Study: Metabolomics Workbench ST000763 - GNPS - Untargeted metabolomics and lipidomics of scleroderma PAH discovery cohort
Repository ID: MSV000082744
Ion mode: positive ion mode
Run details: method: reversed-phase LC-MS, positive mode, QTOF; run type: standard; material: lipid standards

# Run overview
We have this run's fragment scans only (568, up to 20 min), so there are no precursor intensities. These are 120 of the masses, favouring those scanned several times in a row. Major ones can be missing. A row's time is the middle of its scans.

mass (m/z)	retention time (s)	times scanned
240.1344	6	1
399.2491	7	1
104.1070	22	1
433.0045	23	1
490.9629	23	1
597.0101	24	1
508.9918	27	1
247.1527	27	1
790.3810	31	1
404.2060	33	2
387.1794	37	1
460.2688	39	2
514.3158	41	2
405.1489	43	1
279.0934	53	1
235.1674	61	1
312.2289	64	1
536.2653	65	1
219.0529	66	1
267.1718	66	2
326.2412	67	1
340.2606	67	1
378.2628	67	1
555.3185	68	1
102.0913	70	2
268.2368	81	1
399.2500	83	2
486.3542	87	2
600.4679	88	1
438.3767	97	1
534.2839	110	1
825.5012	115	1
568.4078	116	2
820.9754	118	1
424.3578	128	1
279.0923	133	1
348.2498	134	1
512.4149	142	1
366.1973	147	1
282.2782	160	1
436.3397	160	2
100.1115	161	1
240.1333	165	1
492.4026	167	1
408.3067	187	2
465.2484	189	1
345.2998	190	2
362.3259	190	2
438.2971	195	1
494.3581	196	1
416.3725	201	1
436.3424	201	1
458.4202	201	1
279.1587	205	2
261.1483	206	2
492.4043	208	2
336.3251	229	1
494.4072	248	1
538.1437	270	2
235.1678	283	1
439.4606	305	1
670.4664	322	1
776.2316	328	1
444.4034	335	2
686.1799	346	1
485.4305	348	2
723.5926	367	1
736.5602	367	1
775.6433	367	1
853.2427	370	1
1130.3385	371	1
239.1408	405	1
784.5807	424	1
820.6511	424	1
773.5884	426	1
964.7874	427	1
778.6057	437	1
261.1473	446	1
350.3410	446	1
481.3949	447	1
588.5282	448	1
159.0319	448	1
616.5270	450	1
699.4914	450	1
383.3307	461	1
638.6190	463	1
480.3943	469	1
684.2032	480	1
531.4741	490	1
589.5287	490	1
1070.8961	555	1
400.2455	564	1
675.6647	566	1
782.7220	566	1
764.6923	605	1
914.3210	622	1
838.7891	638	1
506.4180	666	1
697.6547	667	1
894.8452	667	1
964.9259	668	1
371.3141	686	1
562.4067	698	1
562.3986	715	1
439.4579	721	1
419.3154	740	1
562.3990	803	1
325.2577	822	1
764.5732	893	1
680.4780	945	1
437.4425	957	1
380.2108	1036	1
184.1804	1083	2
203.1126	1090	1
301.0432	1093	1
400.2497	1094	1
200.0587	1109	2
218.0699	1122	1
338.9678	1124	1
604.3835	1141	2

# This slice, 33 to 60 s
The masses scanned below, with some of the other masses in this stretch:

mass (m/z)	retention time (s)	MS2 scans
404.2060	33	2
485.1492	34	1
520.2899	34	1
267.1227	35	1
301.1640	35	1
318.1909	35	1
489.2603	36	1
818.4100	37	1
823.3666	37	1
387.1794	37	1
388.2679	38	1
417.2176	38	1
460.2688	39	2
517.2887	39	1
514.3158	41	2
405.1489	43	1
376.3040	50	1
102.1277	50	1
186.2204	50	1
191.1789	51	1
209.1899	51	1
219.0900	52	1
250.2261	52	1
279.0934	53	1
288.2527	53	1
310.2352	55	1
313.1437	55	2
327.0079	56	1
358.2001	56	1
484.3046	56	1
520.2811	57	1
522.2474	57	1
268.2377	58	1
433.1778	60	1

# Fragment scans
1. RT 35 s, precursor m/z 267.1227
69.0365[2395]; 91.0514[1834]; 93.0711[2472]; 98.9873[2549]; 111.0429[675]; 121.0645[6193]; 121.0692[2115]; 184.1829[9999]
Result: Losses from the precursor: C6H10O4 to 121.0645. Fragments with one fitting formula: 93.0711 C7H9+.

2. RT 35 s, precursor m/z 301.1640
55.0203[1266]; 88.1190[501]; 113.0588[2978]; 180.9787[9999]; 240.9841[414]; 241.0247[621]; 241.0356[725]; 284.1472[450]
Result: Best ion formula, uncertain: C15H25O6+. This scan alone may not settle the call. Some main peaks are unassigned, so the spectrum may be mixed.

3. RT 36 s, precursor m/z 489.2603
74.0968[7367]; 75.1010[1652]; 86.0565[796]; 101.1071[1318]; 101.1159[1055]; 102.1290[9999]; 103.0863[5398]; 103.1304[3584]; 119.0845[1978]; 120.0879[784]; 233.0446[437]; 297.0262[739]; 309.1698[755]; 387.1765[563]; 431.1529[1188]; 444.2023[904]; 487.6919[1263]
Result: Fragments with one fitting formula: 103.0863 C4H11N2O+, 102.1290 C6H16N+, 101.1071 C5H13N2+, 74.0968 C4H12N+.

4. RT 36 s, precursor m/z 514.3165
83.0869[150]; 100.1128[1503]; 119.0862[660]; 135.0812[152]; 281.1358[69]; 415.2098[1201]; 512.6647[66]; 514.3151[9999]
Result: Formula candidates: C30H44NO6+ 0.54. Assuming C30H44NO6+: fragments: 415.2098 C24H31O6+, 135.0812 C9H11O+, 119.0862 C9H11+, 100.1128 C6H14N+.

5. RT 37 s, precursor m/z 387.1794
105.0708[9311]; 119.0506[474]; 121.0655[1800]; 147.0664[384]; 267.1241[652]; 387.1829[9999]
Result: C22H27O6+; most likely C22H26O6 as [M+H]+. No structure assigned. Confidence 0.89.
Possible structures for C22H26O6 [M+H]+ (probability): 51% Cc1ccc(C2OC3COC(c4ccc(C)cc4)OC3C(C(O)CO)O2)cc1 | 5% Cc1ccc(C2OCC(C3OC(c4ccc(C)cc4)OC3C(O)CO)O2)cc1 | 4% Cc1ccc(C2OCC(C(O)C(O)C3COC(c4ccc(C)cc4)O3)O2)cc1 | 40% not listed
Peaks: 387.1829 C22H27O6+ (precursor) | 267.1241 C14H19O5+ | 147.0664 C6H11O4+ | 121.0655 C8H9O+ | 105.0708 C8H9+

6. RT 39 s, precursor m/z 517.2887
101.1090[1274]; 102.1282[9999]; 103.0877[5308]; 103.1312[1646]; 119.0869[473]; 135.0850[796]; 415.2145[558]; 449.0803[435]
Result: Formula candidates: C26H42N2NaO7+ 0.08. Fragments with one fitting formula: 103.0877 C4H11N2O+, 102.1282 C6H16N+.

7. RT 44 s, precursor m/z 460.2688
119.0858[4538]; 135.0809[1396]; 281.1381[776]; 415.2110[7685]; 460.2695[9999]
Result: Best ion formula, uncertain: C26H38NO6+. Confidence 0.59.
Peaks: 460.2695 C26H38NO6+ (precursor) | 415.2110 C24H31O6+ loss of C2H7N | 281.1381 C15H21O5+ | 135.0809 C9H11O+ | 119.0858 C9H11+

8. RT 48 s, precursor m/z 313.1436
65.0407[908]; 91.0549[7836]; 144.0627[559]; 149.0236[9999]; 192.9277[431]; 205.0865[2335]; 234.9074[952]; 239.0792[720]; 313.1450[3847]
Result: Likely Benzyl butyl phthalate, CCCCOC(=O)c1ccccc1C(=O)OCc1ccccc1 or a close isomer (C19H20O4, [M+H]+). Confidence 0.80. Likely class: Benzene and substituted derivatives.
Possible structures for C19H20O4 [M+H]+ (probability): 44% Benzyl butyl phthalate, CCCCOC(=O)c1ccccc1C(=O)OCc1ccccc1 | 56% not listed
Peaks: 313.1450 C19H21O4+ (precursor) | 205.0865 C12H13O3+ | 149.0236 C8H5O3+ | 91.0549 C7H7+

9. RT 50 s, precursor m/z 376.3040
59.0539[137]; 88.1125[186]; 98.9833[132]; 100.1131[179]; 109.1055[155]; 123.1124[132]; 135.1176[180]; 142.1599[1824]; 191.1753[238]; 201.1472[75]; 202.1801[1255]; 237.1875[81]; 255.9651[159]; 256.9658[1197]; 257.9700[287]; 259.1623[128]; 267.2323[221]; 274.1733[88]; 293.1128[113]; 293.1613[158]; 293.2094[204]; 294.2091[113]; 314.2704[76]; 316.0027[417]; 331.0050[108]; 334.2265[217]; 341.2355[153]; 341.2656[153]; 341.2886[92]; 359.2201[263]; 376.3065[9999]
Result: Best ion formula, uncertain: C20H42NO5+. This scan alone may not settle the call. Confidence 0.71.
Peaks: 376.3065 C20H42NO5+ (precursor) | 314.2704 C18H36NO3+ loss of C2H6O2 | 267.2323 C17H31O2+ | 202.1801 C11H24NO2+ | 142.1599 C9H20N+ | 135.1176 C10H15+ | 100.1131 C6H14N+ | 88.1125 C5H14N+

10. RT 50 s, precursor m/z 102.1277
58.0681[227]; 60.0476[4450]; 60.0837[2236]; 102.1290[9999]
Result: Best ion formula, uncertain: C6H16N+.

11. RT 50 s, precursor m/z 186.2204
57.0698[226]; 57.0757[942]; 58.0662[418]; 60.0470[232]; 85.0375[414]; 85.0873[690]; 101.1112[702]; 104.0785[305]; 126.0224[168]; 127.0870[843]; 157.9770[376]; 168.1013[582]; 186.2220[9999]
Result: Fragments with one fitting formula: 57.0698 C4H9+.

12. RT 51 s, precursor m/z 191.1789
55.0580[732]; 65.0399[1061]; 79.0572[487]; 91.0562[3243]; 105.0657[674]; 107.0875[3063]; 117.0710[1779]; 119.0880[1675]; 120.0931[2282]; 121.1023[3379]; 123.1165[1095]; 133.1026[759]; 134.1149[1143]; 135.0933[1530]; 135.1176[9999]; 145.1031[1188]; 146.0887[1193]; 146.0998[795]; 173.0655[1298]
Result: Composition C14H23+; not identified further. This scan alone may not settle the call.

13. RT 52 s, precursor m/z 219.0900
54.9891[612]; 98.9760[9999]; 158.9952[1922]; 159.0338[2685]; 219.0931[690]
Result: Likely metal adduct ion. Confidence 0.71.

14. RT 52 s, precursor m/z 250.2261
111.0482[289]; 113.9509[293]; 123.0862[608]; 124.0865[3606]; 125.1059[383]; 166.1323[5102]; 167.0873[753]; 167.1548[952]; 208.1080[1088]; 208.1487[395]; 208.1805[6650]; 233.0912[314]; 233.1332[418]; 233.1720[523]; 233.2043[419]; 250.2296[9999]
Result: Losses from the precursor: C3H6 to 208.1805.

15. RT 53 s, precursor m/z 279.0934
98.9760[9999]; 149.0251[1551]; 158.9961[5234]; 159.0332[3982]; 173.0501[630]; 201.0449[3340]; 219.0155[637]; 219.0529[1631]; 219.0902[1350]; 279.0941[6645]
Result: Composition C18H16OP+; not identified further. Some main peaks are unassigned, so the spectrum may be mixed.

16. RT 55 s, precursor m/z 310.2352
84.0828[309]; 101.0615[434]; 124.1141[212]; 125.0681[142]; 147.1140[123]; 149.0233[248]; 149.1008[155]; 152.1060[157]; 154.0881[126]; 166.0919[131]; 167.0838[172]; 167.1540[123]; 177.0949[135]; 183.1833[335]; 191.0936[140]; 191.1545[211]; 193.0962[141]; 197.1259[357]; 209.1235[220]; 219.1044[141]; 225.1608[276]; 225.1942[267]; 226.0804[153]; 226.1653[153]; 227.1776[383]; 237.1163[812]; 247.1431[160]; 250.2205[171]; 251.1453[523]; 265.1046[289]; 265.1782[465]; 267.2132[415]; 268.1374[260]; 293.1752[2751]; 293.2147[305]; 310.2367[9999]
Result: Composition C16H33NNaO3+; not identified further. Another ion of the same compound would help confirm this.

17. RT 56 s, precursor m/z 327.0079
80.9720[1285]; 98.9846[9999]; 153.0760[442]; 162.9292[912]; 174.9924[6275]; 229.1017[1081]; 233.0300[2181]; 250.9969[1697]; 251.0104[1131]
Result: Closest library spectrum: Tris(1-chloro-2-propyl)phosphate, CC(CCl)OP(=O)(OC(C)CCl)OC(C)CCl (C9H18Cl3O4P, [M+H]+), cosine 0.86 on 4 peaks; too weak to name it.

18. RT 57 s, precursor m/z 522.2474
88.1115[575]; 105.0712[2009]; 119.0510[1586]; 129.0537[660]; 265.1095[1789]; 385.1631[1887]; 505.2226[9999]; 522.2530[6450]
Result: Formula candidates: C28H35F3NO5+ 0.20. Losses from the precursor: NH3 to 505.2226. Fragments with one fitting formula: 105.0712 C8H9+, 88.1115 C5H14N+.

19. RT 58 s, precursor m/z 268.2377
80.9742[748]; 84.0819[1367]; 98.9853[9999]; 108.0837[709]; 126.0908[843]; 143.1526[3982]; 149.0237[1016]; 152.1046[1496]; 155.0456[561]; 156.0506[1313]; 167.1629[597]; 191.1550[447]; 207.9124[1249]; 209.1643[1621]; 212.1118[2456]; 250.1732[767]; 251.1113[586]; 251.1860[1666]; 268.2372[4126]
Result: Losses from the precursor: C3H9N to 209.1643. Fragments with one fitting formula: 84.0819 C5H10N+.

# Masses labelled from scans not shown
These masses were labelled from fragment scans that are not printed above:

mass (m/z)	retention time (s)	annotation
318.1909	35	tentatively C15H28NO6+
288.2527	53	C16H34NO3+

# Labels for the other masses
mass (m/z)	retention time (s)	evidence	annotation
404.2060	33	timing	probably [M+NH4]+ of the molecule that gives 387.1794 (C22H26O6)
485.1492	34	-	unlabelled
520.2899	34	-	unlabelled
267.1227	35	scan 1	unlabelled
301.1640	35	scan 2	tentatively C15H25O6+ (the spectrum may be mixed)
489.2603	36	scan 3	unlabelled
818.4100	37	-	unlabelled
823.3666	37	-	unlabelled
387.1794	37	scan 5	probably C22H26O6 [M+H]+
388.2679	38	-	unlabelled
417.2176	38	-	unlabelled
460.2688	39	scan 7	tentatively C26H38NO6+
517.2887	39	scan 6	unlabelled
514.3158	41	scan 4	unlabelled
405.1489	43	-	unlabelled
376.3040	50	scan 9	tentatively C20H42NO5+
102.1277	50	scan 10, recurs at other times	tentatively C6H16N+ (perhaps background, or a peak's tail)
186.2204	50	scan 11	unlabelled
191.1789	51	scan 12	probably C14H23+
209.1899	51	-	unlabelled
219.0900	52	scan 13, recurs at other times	probably a metal adduct ion (perhaps background, or a peak's tail)
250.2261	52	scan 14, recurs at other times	unlabelled (perhaps background, or a peak's tail)
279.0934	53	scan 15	probably C18H16OP+ (the spectrum may be mixed)
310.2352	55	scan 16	probably C16H33NNaO3+
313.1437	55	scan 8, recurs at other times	likely Benzyl butyl phthalate or an isomer, C19H20O4 [M+H]+, usually a lab contaminant (perhaps background, or a peak's tail)
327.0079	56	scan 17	unlabelled
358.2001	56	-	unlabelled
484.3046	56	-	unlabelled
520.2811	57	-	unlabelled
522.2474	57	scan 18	unlabelled
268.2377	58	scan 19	unlabelled
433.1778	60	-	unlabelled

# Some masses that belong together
- At 37 s, 2 masses probably come from one molecule, C22H26O6: 387.1794 [M+H]+ and 404.2060 [M+NH4]+.